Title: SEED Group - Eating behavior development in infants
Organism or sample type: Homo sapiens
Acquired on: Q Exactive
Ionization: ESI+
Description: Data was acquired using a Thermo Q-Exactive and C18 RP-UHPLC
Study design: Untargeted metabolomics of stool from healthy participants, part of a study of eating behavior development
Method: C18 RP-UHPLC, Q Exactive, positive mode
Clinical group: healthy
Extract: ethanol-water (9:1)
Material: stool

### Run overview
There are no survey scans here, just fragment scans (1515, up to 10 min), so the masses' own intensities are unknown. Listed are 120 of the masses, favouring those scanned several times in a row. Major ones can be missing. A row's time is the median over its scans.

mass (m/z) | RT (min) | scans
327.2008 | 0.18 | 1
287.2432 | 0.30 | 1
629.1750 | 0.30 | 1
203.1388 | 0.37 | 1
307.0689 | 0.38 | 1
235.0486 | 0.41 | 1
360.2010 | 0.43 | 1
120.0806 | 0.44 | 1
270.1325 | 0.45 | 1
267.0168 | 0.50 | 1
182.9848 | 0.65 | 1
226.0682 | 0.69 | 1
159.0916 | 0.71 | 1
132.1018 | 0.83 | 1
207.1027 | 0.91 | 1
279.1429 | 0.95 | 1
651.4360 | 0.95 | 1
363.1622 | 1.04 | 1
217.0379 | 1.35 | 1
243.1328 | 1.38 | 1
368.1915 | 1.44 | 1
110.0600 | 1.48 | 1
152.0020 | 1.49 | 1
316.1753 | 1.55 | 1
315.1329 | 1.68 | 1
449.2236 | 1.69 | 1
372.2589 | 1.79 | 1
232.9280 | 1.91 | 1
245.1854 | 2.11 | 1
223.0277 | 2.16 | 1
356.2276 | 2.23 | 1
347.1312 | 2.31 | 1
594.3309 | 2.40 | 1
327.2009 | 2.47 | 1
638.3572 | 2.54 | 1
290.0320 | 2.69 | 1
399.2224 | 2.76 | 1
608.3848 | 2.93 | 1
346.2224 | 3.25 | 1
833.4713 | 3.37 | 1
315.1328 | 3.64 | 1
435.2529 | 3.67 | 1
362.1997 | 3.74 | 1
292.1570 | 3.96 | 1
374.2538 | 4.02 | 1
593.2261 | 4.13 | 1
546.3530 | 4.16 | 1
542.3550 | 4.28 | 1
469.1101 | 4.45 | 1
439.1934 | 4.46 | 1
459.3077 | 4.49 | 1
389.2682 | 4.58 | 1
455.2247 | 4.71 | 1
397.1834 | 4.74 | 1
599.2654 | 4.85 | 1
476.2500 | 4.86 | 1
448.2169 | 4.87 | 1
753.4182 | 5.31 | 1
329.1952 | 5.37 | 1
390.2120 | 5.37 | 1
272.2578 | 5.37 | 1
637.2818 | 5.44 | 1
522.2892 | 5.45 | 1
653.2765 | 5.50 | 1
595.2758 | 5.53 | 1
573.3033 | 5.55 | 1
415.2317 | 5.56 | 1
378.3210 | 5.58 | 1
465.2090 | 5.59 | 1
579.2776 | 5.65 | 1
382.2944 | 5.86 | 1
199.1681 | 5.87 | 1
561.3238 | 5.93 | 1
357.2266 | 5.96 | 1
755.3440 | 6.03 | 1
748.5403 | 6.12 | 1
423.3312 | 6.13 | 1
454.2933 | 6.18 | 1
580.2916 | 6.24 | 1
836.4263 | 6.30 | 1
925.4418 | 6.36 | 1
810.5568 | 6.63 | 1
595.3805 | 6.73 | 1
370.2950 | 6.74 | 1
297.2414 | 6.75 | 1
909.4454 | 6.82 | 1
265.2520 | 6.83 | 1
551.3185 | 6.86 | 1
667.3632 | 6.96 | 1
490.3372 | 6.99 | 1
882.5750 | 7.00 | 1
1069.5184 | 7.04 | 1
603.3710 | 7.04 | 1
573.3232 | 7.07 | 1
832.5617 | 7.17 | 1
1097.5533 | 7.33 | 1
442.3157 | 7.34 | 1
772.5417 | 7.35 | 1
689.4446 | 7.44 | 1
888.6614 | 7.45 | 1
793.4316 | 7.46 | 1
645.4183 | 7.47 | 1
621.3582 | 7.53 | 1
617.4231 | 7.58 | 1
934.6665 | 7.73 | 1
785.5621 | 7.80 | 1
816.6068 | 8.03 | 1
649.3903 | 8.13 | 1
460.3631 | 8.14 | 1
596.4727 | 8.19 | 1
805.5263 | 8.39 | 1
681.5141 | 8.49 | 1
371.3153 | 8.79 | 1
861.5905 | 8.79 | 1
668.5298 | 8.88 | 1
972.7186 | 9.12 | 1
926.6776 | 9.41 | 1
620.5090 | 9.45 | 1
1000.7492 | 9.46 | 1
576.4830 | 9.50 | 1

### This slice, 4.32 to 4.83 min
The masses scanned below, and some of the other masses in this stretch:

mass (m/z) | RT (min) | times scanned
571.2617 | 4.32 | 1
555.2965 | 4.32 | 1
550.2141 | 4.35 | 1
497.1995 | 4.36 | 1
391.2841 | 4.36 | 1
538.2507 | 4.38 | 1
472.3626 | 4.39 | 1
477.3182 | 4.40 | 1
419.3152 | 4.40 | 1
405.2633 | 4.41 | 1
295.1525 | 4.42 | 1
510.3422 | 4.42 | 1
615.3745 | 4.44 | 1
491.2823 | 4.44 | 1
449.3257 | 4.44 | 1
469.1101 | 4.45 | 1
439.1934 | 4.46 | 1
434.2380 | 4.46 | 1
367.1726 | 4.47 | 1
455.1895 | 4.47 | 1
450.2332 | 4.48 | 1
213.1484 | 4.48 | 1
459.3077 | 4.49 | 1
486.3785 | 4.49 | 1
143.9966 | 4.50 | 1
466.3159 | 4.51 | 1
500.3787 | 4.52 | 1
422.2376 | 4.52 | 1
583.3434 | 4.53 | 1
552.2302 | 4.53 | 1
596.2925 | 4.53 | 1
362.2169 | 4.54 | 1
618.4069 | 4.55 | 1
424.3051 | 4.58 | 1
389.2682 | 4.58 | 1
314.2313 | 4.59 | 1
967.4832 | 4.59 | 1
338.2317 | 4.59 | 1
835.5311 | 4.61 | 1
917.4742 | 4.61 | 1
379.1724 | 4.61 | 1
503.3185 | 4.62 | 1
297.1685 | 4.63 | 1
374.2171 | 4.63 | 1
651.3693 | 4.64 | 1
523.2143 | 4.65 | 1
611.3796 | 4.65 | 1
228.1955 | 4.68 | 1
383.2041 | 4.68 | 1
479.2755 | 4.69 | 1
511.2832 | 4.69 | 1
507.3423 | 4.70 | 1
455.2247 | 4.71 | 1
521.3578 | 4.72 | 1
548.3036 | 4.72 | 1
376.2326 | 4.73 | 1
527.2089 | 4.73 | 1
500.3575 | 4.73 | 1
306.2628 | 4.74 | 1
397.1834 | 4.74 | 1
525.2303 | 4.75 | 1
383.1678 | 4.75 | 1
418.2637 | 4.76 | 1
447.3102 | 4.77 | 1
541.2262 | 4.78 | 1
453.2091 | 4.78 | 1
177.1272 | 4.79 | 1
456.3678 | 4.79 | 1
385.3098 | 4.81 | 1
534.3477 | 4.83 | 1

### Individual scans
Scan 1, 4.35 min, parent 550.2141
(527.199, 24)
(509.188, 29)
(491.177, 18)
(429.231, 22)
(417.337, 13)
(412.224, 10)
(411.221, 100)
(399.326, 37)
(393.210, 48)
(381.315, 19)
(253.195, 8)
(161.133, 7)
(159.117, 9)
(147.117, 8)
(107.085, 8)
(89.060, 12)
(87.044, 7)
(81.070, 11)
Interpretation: Fragments with one fitting formula: 161.133 C12H17+, 159.117 C12H15+, 147.117 C11H15+, 107.085 C8H11+, 89.060 C4H9O2+, 87.044 C4H7O2+, 81.070 C6H9+.

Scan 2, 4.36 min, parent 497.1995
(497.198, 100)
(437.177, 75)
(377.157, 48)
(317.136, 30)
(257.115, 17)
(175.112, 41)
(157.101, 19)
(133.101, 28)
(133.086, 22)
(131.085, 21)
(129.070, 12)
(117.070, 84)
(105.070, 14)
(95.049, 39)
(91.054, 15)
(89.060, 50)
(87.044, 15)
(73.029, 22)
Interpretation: Tentative composition C22H34NaO11+. Estimated probability 0.56.
Peak assignments: 73.029 C3H5O2+; 87.044 C4H7O2+; 89.060 C4H9O2+; 91.054 C7H7+; 95.049 C6H7O+; 105.070 C8H9+; 117.070 C9H9+; 129.070 C10H9+; 131.085 C10H11+; 157.101 C12H13+; 175.112 C12H15O+; 257.115 C14H18NaO3+; 317.136 C16H22NaO5+ (C6H12O6 lost); 377.157 C18H26NaO7+ (C4H8O4 lost); 437.177 C20H30NaO9+ (C2H4O2 lost); 497.198 C22H34NaO11+ precursor

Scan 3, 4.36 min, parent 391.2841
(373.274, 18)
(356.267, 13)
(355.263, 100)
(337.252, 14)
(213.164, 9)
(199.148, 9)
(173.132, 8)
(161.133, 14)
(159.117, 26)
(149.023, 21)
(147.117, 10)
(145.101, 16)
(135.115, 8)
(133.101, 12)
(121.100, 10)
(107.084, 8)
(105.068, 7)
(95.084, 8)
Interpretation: Likely cholic acid, CC(CCC(=O)O)C1CCC2C3C(O)CC4CC(O)CCC4(C)C3CC(O)C12C or a close isomer (C24H40O5, [M+H-H2O]+). Estimated probability 0.82. Class: Steroids and steroid derivatives.
Peak assignments: 145.101 C11H13+; 147.117 C11H15+; 149.023 C8H5O3+; 159.117 C12H15+; 161.133 C12H17+; 173.132 C13H17+; 199.148 C15H19+ (C9H20O4 lost); 213.164 C16H21+ (C8H18O4 lost); 337.252 C24H33O+ (3 H2O lost); 355.263 C24H35O2+ (2 H2O lost); 373.274 C24H37O3+ (H2O lost)
Candidates, with the chance of each: cholic acid, CC(CCC(=O)O)C1CCC2C3C(O)CC4CC(O)CCC4(C)C3CC(O)C12C as [M+H-H2O]+: 0.27; 3beta-Hydroxy-11-oxo-5beta-cholan-24-oic Acid, CC(CCC(=O)O)C1CCC2C3CCC4CC(O)CCC4(C)C3C(=O)CC12C as [M+H]+: 0.05; 3alpha,12beta-Dihydroxy-5beta-chol-9(11)-en-24-oic Acid, CC(CCC(=O)O)C1CCC2C3CCC4CC(O)CCC4(C)C3=CC(O)C12C as [M+H]+: 0.05; none of these: 0.63

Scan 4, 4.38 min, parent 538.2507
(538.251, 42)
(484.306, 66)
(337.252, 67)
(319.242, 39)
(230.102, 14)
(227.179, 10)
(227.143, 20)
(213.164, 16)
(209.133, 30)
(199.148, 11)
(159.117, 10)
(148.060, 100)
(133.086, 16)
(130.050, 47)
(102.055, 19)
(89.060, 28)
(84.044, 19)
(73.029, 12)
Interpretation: Fragments with one fitting formula: 159.117 C12H15+, 148.060 C5H10NO4+, 130.050 C5H8NO3+, 102.055 C4H8NO2+, 89.060 C4H9O2+, 84.044 C4H6NO+, 73.029 C3H5O2+.

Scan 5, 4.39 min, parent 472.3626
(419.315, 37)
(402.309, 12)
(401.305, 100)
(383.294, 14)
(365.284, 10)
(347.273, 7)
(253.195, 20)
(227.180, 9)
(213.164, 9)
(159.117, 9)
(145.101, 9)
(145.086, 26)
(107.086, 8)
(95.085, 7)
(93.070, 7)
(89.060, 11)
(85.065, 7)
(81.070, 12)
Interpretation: Ion C26H50NO6+, likely [M+NH4]+ of C26H46O6; structure open. Estimated probability 0.88.
Peak assignments: 81.070 C6H9+; 85.065 C5H9O+; 93.070 C7H9+; 95.085 C7H11+; 107.086 C8H11+; 145.086 C7H13O3+; 145.101 C11H13+; 159.117 C12H15+; 213.164 C16H21+; 227.180 C17H23+; 253.195 C19H25+; 383.294 C26H39O2+; 401.305 C26H41O3+; 419.315 C26H43O4+ (2 H2O + NH3 lost)
Candidates for C26H46O6 [M+NH4]+, with the chance of each: 27-Norcholestanehexol, CC(CCC(O)C(O)CO)C1CCC2C3C(O)CC4CC(O)CCC4(C)C3CC(O)C12C: 0.44; none of these: 0.56

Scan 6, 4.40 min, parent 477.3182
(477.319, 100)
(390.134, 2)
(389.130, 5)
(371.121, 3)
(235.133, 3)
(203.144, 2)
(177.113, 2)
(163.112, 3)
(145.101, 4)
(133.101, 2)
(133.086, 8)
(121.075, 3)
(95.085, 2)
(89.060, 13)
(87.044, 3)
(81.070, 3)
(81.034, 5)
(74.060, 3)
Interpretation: Appears at about the same time as scan 5, and the two masses fit one molecule, C26H46O6, as [M+NH4]+ there and [M+Na]+ here. From this scan alone: Fragments with one fitting formula: 163.112 C11H15O+, 145.101 C11H13+, 95.085 C7H11+, 89.060 C4H9O2+, 87.044 C4H7O2+, 81.070 C6H9+, 81.034 C5H5O+, 74.060 C3H8NO+.

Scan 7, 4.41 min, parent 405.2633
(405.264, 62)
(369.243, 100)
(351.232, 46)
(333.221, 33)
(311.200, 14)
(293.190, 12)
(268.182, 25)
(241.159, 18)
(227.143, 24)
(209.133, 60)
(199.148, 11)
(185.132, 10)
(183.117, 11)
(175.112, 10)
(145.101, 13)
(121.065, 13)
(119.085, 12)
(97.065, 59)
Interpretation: [M+H]+ of C24H36O5; a weak lead is 7alpha,12alpha-dihydroxy-3-oxochol-4-en-24-oate, CC(CCC(=O)O)C1CCC2C3C(O)CC4=CC(=O)CCC4(C)C3CC(O)C12C or something close to it. Estimated probability 0.51. Class: Steroids and steroid derivatives.
Peak assignments: 97.065 C6H9O+; 119.085 C9H11+; 121.065 C8H9O+; 145.101 C11H13+; 175.112 C12H15O+; 183.117 C14H15+; 185.132 C14H17+; 199.148 C15H19+; 209.133 C16H17+; 227.143 C16H19O+ (C8H18O4 lost); 241.159 C17H21O+ (C7H16O4 lost); 268.182 C19H24O+•; 293.190 C21H25O+; 311.200 C21H27O2+; 333.221 C24H29O+; 351.232 C24H31O2+ (3 H2O lost); 369.243 C24H33O3+ (2 H2O lost); 405.264 C24H37O5+ precursor
Candidates for C24H36O5 [M+H]+, with the chance of each: 7alpha,12alpha-dihydroxy-3-oxochol-4-en-24-oate, CC(CCC(=O)O)C1CCC2C3C(O)CC4=CC(=O)CCC4(C)C3CC(O)C12C: 0.36; 3alpha,12alpha-Dihydroxy-6-oxo-5beta-chol-7-en-24-oic Acid, CC(CCC(=O)O)C1CCC2C3=CC(=O)C4CC(O)CCC4(C)C3CC(O)C21C: 0.12; none of these: 0.52

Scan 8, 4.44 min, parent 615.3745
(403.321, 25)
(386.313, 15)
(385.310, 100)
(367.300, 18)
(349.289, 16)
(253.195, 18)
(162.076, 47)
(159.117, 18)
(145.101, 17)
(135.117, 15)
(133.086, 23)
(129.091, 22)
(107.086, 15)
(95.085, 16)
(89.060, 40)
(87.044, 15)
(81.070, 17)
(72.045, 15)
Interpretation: Ion C32H55O11+, likely [M+H]+ of C32H54O11; structure open. Estimated probability 0.91. Class: Steroids and steroid derivatives. A better scan would help confirm this.
Peak assignments: 81.070 C6H9+; 87.044 C4H7O2+; 89.060 C4H9O2+; 95.085 C7H11+; 107.086 C8H11+; 129.091 C7H13O2+; 135.117 C10H15+; 145.101 C11H13+; 159.117 C12H15+; 253.195 C19H25+; 385.310 C26H41O2+; 403.321 C26H43O3+

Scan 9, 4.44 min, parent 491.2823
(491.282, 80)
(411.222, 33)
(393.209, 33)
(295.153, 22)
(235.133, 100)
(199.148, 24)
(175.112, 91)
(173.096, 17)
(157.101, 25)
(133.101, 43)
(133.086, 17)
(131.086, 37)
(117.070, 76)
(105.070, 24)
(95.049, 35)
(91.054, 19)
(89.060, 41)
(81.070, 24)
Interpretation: Ion C22H44NaO10+, likely [M+Na]+ of C22H44O10; structure open. Another ion of the same compound would help confirm this. Estimated probability 0.83.
Peak assignments: 81.070 C6H9+; 89.060 C4H9O2+; 91.054 C7H7+; 95.049 C6H7O+; 105.070 C8H9+; 117.070 C9H9+; 131.086 C10H11+; 157.101 C12H13+; 173.096 C12H13O+; 175.112 C12H15O+; 199.148 C15H19+; 235.133 C14H19O3+; 393.209 C16H34NaO9+ (C6H10O lost); 411.222 C18H35O10+ (C4H9Na lost); 491.282 C22H44NaO10+ precursor

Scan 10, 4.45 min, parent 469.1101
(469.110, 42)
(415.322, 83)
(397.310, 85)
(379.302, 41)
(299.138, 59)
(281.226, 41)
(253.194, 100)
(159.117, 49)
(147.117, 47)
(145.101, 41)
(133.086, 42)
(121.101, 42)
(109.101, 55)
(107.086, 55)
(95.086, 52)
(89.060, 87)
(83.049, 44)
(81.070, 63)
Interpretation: Fragments with one fitting formula: 159.117 C12H15+, 147.117 C11H15+, 145.101 C11H13+, 121.101 C9H13+, 109.101 C8H13+, 107.086 C8H11+, 95.086 C7H11+, 89.060 C4H9O2+, 83.049 C5H7O+, 81.070 C6H9+.

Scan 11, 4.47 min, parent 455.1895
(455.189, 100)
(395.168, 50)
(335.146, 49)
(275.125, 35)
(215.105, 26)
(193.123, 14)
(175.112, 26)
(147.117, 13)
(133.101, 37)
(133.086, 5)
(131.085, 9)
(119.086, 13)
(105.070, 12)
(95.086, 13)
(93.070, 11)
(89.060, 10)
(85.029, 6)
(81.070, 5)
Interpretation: Ion C20H32NaO10+, likely [M+Na]+ of C20H32O10; structure open. Estimated probability 0.79.
Peak assignments: 81.070 C6H9+; 85.029 C4H5O2+; 89.060 C4H9O2+; 93.070 C7H9+; 95.086 C7H11+; 105.070 C8H9+; 119.086 C9H11+; 131.085 C10H11+; 147.117 C11H15+; 175.112 C12H15O+; 193.123 C12H17O2+; 215.105 C12H16NaO2+; 275.125 C14H20NaO4+ (C6H12O6 lost); 335.146 C16H24NaO6+ (C4H8O4 lost); 395.168 C18H28NaO8+ (C2H4O2 lost); 455.189 C20H32NaO10+ precursor
Candidates for C20H32O10 [M+Na]+, with the chance of each: 5,6,7,8-tetraacetyloxydodecanoic acid, CCCCC(OC(C)=O)C(OC(C)=O)C(OC(C)=O)C(CCCC(=O)O)OC(C)=O: 0.20; none of these: 0.80

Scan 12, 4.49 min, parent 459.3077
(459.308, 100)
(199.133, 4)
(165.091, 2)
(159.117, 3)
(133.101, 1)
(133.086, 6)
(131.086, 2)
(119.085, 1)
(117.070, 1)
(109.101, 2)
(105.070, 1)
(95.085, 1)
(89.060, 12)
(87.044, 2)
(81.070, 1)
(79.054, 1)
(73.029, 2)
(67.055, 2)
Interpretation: Ion C26H44NaO5+, likely [M+Na]+ of C26H44O5; structure open. Another ion of the same compound would help confirm this. Estimated probability 0.70.
Peak assignments: 67.055 C5H7+; 73.029 C3H5O2+; 79.054 C6H7+; 81.070 C6H9+; 87.044 C4H7O2+; 95.085 C7H11+; 105.070 C8H9+; 109.101 C8H13+; 117.070 C9H9+; 119.085 C9H11+; 131.086 C10H11+; 159.117 C12H15+; 165.091 C10H13O2+; 199.133 C11H19O3+; 459.308 C26H44NaO5+ precursor

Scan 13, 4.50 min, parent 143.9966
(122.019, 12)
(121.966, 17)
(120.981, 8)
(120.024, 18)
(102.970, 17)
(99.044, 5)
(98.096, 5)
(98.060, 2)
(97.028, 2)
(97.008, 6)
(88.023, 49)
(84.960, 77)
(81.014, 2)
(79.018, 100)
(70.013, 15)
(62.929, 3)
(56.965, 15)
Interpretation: Fragments with one fitting formula: 79.018 C5H3O+.

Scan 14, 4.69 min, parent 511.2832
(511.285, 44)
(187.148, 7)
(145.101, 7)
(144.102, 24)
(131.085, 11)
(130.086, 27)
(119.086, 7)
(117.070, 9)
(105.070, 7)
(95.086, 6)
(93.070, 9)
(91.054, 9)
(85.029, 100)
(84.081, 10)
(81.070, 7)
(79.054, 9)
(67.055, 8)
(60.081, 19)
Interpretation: Candidate ion formulas, none certain: C26H43N2O6S+, score 0.75. If C26H43N2O6S+: fragment formulas: 187.148 C14H19+, 145.101 C11H13+, 144.102 C7H14NO2+, 131.085 C10H11+, 130.086 C6H12NO2+, 119.086 C9H11+, 117.070 C9H9+, 105.070 C8H9+, 95.086 C7H11+, 93.070 C7H9+, 91.054 C7H7+, 85.029 C4H5O2+, 84.081 C5H10N+, 81.070 C6H9+, 79.054 C6H7+, 67.055 C5H7+, 60.081 C3H10N+.

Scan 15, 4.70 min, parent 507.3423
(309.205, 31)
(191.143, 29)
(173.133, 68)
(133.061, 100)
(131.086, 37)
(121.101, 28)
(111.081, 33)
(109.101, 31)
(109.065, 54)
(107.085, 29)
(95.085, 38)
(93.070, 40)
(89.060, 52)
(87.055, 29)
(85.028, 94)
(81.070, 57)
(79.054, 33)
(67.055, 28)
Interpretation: Tentative composition C28H47N2O6+. Estimated probability 0.66.
Peak assignments: 67.055 C5H7+; 79.054 C6H7+; 81.070 C6H9+; 85.028 C4H5O2+; 87.055 C3H7N2O+; 93.070 C7H9+; 95.085 C7H11+; 107.085 C8H11+; 109.065 C7H9O+; 109.101 C8H13+; 111.081 C7H11O+; 121.101 C9H13+; 131.086 C10H11+; 133.061 C4H9N2O3+; 173.133 C13H17+; 191.143 C13H19O+; 309.205 C18H29O4+ (C10H18N2O2 lost)

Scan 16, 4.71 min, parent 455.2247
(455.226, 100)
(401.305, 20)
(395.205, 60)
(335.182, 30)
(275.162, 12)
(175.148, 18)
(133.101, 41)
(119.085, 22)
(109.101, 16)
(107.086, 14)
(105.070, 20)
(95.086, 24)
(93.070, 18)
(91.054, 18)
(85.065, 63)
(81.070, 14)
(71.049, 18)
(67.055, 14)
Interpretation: Ion C21H36NaO9+, likely [M+Na]+ of C21H36O9; structure open. Estimated probability 0.77.
Peak assignments: 67.055 C5H7+; 71.049 C4H7O+; 81.070 C6H9+; 85.065 C5H9O+; 91.054 C7H7+; 93.070 C7H9+; 95.086 C7H11+; 105.070 C8H9+; 107.086 C8H11+; 109.101 C8H13+; 119.085 C9H11+; 175.148 C13H19+; 275.162 C15H24NaO3+ (C6H12O6 lost); 335.182 C17H28NaO5+ (C4H8O4 lost); 455.226 C21H36NaO9+ precursor

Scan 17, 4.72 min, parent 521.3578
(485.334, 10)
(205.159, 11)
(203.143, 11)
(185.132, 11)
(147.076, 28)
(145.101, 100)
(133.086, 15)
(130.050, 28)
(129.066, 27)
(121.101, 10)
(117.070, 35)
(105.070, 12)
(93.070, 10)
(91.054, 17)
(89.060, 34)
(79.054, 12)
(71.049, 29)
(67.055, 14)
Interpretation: Tentative composition C29H49N2O6+. Another ion of the same compound would help confirm this. Estimated probability 0.71.
Peak assignments: 67.055 C5H7+; 71.049 C4H7O+; 79.054 C6H7+; 91.054 C7H7+; 93.070 C7H9+; 105.070 C8H9+; 117.070 C9H9+; 121.101 C9H13+; 129.066 C5H9N2O2+; 130.050 C5H8NO3+; 145.101 C11H13+; 147.076 C5H11N2O3+; 185.132 C14H17+; 203.143 C14H19O+; 205.159 C14H21O+

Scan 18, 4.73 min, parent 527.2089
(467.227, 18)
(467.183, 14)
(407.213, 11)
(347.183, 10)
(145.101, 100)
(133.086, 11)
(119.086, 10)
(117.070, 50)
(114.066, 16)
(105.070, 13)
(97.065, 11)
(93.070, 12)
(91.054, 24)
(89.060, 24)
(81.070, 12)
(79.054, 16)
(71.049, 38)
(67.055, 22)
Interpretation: Fragments with one fitting formula: 145.101 C11H13+, 119.086 C9H11+, 117.070 C9H9+, 114.066 C4H8N3O+, 105.070 C8H9+, 97.065 C6H9O+, 93.070 C7H9+, 91.054 C7H7+, 89.060 C4H9O2+, 81.070 C6H9+, 79.054 C6H7+, 71.049 C4H7O+, 67.055 C5H7+. Candidate ion formulas, none certain: C21H31N6O10+, score 0.13.

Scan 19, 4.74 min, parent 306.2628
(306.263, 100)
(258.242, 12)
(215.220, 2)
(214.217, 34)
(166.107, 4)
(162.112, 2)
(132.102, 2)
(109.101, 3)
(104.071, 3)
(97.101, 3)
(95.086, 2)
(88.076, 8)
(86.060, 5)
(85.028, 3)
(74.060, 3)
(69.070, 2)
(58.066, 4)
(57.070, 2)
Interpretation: Tentative composition C16H36NO4+. Estimated probability 0.89.
Peak assignments: 57.070 C4H9+; 58.066 C3H8N+; 69.070 C5H9+; 74.060 C3H8NO+; 85.028 C4H5O2+; 86.060 C4H8NO+; 88.076 C4H10NO+; 95.086 C7H11+; 97.101 C7H13+; 104.071 C4H10NO2+; 109.101 C8H13+; 132.102 C6H14NO2+ (C10H22O2 lost); 162.112 C7H16NO3+ (C9H20O lost); 166.107 C6H16NO4+ (C10H20 lost); 214.217 C13H28NO+ (C3H8O3 lost); 258.242 C15H32NO2+ (CH4O2 lost); 306.263 C16H36NO4+ precursor
Candidates for C16H35NO4 [M+H]+, with the chance of each: 3-[decyl(2,3-dihydroxypropyl)amino]propane-1,2-diol, CCCCCCCCCCN(CC(O)CO)CC(O)CO: 0.09; CCCCCCCCCC[N+]([O-])(CCO)CCOCCO (in silico): 0.06; none of these: 0.85

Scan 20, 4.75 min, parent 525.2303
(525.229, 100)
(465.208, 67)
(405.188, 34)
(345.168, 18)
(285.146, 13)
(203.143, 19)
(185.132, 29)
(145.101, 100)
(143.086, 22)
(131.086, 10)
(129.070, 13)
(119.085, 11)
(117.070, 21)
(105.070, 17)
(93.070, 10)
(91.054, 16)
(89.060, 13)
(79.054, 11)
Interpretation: Ion C24H38NaO11+, likely [M+Na]+ of C24H38O11; structure open. Estimated probability 0.78.
Peak assignments: 79.054 C6H7+; 89.060 C4H9O2+; 91.054 C7H7+; 93.070 C7H9+; 105.070 C8H9+; 117.070 C9H9+; 119.085 C9H11+; 129.070 C10H9+; 131.086 C10H11+; 143.086 C11H11+; 145.101 C11H13+; 185.132 C14H17+; 203.143 C14H19O+; 285.146 C16H22NaO3+; 345.168 C18H26NaO5+ (C6H12O6 lost); 405.188 C20H30NaO7+ (C4H8O4 lost); 465.208 C22H34NaO9+ (C2H4O2 lost); 525.229 C24H38NaO11+ precursor

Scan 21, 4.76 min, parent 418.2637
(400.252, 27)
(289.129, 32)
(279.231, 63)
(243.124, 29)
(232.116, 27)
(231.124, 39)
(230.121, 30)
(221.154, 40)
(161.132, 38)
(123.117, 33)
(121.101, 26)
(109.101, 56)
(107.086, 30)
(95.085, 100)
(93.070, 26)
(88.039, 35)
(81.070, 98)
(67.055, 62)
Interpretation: Ion C21H40NO5S+, likely [M+H]+ of C21H39NO5S; structure open. Estimated probability 0.85.
Peak assignments: 67.055 C5H7+; 81.070 C6H9+; 88.039 C3H6NO2+; 93.070 C7H9+; 95.085 C7H11+; 107.086 C8H11+; 109.101 C8H13+; 121.101 C9H13+; 123.117 C9H15+; 161.132 C12H17+; 221.154 C14H21O2+; 230.121 C11H20NO2S+ (C10H20O3 lost); 279.231 C18H31O2+ (C3H9NO3S lost); 400.252 C21H38NO4S+ (H2O lost)
Candidates for C21H39NO5S [M+H]+, with the chance of each: CCCCCC(O)C(CC=CCCCCCCCC(=O)O)SCC(N)C(=O)O (in silico): 0.12; none of these: 0.88

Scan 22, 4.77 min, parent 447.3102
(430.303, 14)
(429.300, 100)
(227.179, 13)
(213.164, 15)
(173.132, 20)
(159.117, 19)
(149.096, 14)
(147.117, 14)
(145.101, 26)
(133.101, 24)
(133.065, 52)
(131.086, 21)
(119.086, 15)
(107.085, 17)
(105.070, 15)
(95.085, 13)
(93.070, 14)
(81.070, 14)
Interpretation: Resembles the [M+H-2H2O]+ spectrum of a known compound (CC(CCCC(CO)C(=O)O)C1CCC2C3C(O)CC4CC(O)CCC4(C)C3CC(O)C12C, m/z 431.3156); the precursor differs by +O. That gives C27H43O5+. The scaffold is a hypothesis.
Peak assignments: 95.085 C7H11+; 105.070 C8H9+; 107.085 C8H11+; 119.086 C9H11+; 131.086 C10H11+; 145.101 C11H13+; 147.117 C11H15+; 149.096 C10H13O+; 159.117 C12H15+; 173.132 C13H17+; 213.164 C16H21+; 227.179 C17H23+; 429.300 C27H41O4+ (H2O lost)

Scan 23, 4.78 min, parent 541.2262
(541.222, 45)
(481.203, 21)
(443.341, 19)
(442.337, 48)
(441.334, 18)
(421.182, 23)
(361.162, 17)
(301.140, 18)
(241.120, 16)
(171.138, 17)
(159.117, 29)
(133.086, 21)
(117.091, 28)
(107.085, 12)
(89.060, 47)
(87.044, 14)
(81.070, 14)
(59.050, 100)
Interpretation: Tentative composition C24H38NaO12+. Estimated probability 0.52.
Peak assignments: 59.050 C3H7O+; 81.070 C6H9+; 87.044 C4H7O2+; 89.060 C4H9O2+; 107.085 C8H11+; 117.091 C6H13O2+; 159.117 C12H15+; 171.138 C10H19O2+; 241.120 C14H18NaO2+; 301.140 C16H22NaO4+; 361.162 C18H26NaO6+ (C6H12O6 lost); 421.182 C20H30NaO8+ (C4H8O4 lost); 481.203 C22H34NaO10+ (C2H4O2 lost); 541.222 C24H38NaO12+ precursor

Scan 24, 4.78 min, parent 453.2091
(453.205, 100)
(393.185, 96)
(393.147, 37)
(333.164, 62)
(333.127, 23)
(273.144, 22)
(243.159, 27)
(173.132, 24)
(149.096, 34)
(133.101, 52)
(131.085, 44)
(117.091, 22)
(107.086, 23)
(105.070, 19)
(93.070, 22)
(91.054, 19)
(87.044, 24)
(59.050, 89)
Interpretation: Fragments with one fitting formula: 173.132 C13H17+, 149.096 C10H13O+, 131.085 C10H11+, 117.091 C6H13O2+, 107.086 C8H11+, 105.070 C8H9+, 93.070 C7H9+, 91.054 C7H7+, 87.044 C4H7O2+, 59.050 C3H7O+.

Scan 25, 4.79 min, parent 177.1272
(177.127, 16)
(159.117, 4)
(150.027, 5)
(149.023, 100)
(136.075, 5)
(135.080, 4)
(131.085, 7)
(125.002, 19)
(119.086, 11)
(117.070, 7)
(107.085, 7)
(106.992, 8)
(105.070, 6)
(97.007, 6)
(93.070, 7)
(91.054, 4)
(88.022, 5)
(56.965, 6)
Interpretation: Ion formula C12H17O+; adduct and structure open. Much of the strong signal is not assigned to this ion.

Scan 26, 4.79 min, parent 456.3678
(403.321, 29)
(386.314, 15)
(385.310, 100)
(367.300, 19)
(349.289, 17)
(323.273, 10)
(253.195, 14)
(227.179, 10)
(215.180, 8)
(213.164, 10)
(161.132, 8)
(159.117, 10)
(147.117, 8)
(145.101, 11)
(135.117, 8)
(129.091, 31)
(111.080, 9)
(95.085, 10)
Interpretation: [M+NH4]+ of C26H46O5; a weak lead is CC(O)C(O)CCC(C)C1CCC2C3C(O)CC4CC(O)CCC4(C)C3CC(O)C12C or something close to it. Estimated probability 0.52.
Peak assignments: 95.085 C7H11+; 111.080 C7H11O+; 129.091 C7H13O2+; 135.117 C10H15+; 145.101 C11H13+; 147.117 C11H15+; 159.117 C12H15+; 161.132 C12H17+; 213.164 C16H21+; 215.180 C16H23+; 227.179 C17H23+; 323.273 C24H35+; 367.300 C26H39O+; 385.310 C26H41O2+; 403.321 C26H43O3+ (2 H2O + NH3 lost)
Candidates for C26H46O5 [M+NH4]+, with the chance of each: CC(O)C(O)CCC(C)C1CCC2C3C(O)CC4CC(O)CCC4(C)C3CC(O)C12C: 0.22; CC(CCC(O)CCO)C1CCC2C3C(O)CC4CC(O)CCC4(C)C3CC(O)C12C: 0.13; none of these: 0.65

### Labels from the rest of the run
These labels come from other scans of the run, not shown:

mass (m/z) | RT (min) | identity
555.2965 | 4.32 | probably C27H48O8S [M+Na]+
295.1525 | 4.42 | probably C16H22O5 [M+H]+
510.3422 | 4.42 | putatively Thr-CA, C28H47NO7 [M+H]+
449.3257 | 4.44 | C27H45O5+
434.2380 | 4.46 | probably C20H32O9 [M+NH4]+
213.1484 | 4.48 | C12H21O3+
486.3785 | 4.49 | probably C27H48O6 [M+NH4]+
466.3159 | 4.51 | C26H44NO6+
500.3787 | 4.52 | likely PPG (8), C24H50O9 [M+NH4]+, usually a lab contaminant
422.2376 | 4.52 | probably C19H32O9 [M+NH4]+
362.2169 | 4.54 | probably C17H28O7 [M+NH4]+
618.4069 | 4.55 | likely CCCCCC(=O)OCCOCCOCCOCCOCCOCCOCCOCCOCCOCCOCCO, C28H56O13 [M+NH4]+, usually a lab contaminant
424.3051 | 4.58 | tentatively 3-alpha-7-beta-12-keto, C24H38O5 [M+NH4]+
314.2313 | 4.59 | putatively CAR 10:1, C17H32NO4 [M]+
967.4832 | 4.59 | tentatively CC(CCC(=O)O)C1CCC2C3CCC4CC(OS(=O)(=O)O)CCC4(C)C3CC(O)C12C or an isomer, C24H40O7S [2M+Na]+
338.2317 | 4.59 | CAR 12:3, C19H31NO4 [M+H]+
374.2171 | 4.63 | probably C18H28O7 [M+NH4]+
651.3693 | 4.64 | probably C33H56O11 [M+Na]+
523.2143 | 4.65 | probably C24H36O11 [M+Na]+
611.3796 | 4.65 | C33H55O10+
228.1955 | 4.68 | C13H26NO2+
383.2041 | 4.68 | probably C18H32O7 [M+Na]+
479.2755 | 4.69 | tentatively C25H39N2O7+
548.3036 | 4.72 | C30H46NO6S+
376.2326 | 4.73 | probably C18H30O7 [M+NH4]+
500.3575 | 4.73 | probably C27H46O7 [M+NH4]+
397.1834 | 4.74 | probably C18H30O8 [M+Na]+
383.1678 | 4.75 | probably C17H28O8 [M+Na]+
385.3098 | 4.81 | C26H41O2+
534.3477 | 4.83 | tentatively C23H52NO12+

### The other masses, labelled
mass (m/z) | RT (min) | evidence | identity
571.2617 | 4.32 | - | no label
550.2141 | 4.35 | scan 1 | no label
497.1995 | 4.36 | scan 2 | tentatively C22H34NaO11+
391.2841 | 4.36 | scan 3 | likely cholic acid or an isomer, C24H40O5 [M+H-H2O]+
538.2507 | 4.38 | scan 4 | no label
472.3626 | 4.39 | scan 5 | probably C26H46O6 [M+NH4]+
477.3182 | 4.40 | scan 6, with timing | probably [M+Na]+ of the molecule that gives 472.3626 (C26H46O6)
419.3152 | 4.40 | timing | probably [M+H-2H2O]+ of the molecule that gives 472.3626 (C26H46O6)
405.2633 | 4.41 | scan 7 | tentatively 7alpha,12alpha-dihydroxy-3-oxochol-4-en-24-oate or an isomer, C24H36O5 [M+H]+
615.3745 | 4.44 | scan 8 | probably C32H54O11 [M+H]+
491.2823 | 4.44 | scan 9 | probably C22H44O10 [M+Na]+
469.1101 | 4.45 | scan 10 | no label
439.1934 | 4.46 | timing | probably [M+Na]+ of the molecule that gives 434.2380 (C20H32O9)
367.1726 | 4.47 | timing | probably [M+Na]+ of the molecule that gives 362.2169 (C17H28O7)
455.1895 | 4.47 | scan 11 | probably C20H32O10 [M+Na]+
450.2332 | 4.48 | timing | probably [M+NH4]+ of the molecule that gives 455.1895 (C20H32O10)
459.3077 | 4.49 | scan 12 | probably C26H44O5 [M+Na]+
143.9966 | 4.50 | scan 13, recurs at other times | no label (perhaps background, or a peak's tail)
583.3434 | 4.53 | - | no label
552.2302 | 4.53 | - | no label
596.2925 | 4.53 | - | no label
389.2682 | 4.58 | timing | probably [M+H-H2O]+ of the molecule that gives 424.3051 (tentatively 3-alpha-7-beta-12-keto)
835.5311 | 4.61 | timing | probably [2M+Na]+ of the molecule that gives 424.3051 (tentatively 3-alpha-7-beta-12-keto)
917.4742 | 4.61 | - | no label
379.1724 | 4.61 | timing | probably [M+Na]+ of the molecule that gives 374.2171 (C18H28O7)
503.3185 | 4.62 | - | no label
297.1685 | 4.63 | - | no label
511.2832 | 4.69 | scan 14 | no label
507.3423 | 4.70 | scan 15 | tentatively C28H47N2O6+
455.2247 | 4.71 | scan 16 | probably C21H36O9 [M+Na]+
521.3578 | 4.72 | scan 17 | tentatively C29H49N2O6+
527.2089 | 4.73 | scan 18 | no label
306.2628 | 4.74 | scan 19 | tentatively C16H36NO4+
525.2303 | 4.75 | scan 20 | probably C24H38O11 [M+Na]+
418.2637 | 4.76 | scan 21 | probably C21H39NO5S [M+H]+
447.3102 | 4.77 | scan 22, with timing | probably [M+H-2H2O]+ of the molecule that gives 500.3575 (C27H46O7)
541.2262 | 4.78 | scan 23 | tentatively C24H38NaO12+
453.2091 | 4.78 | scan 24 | no label
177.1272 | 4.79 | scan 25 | probably C12H17O+ (the spectrum may be mixed)
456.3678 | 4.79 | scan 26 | tentatively CC(O)C(O)CCC(C)C1CCC2C3C(O)CC4CC(O)CCC4(C)C3CC(O)C12C or an isomer, C26H46O5 [M+NH4]+

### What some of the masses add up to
- At 4.39 min, 3 masses probably come from one molecule, C26H46O6: 472.3626 [M+NH4]+, 477.3182 [M+Na]+ and 419.3152 [M+H-2H2O]+.
- At 4.46 min, 2 masses probably come from one molecule, C20H32O9: 434.2380 [M+NH4]+ and 439.1934 [M+Na]+.
- At 4.47 min, 2 masses probably come from one molecule, C20H32O10: 455.1895 [M+Na]+ and 450.2332 [M+NH4]+.
- At 4.54 min, 2 masses probably come from one molecule, C17H28O7: 362.2169 [M+NH4]+ and 367.1726 [M+Na]+.
- At 4.58 min, 3 masses probably come from one molecule, tentatively 3-alpha-7-beta-12-keto (C24H38O5): 424.3051 [M+NH4]+, 389.2682 [M+H-H2O]+ and 835.5311 [2M+Na]+.
- At 4.63 min, 2 masses probably come from one molecule, C18H28O7: 374.2171 [M+NH4]+ and 379.1724 [M+Na]+.
- At 4.73 min, 2 masses probably come from one molecule, C27H46O7: 500.3575 [M+NH4]+ and 447.3102 [M+H-2H2O]+.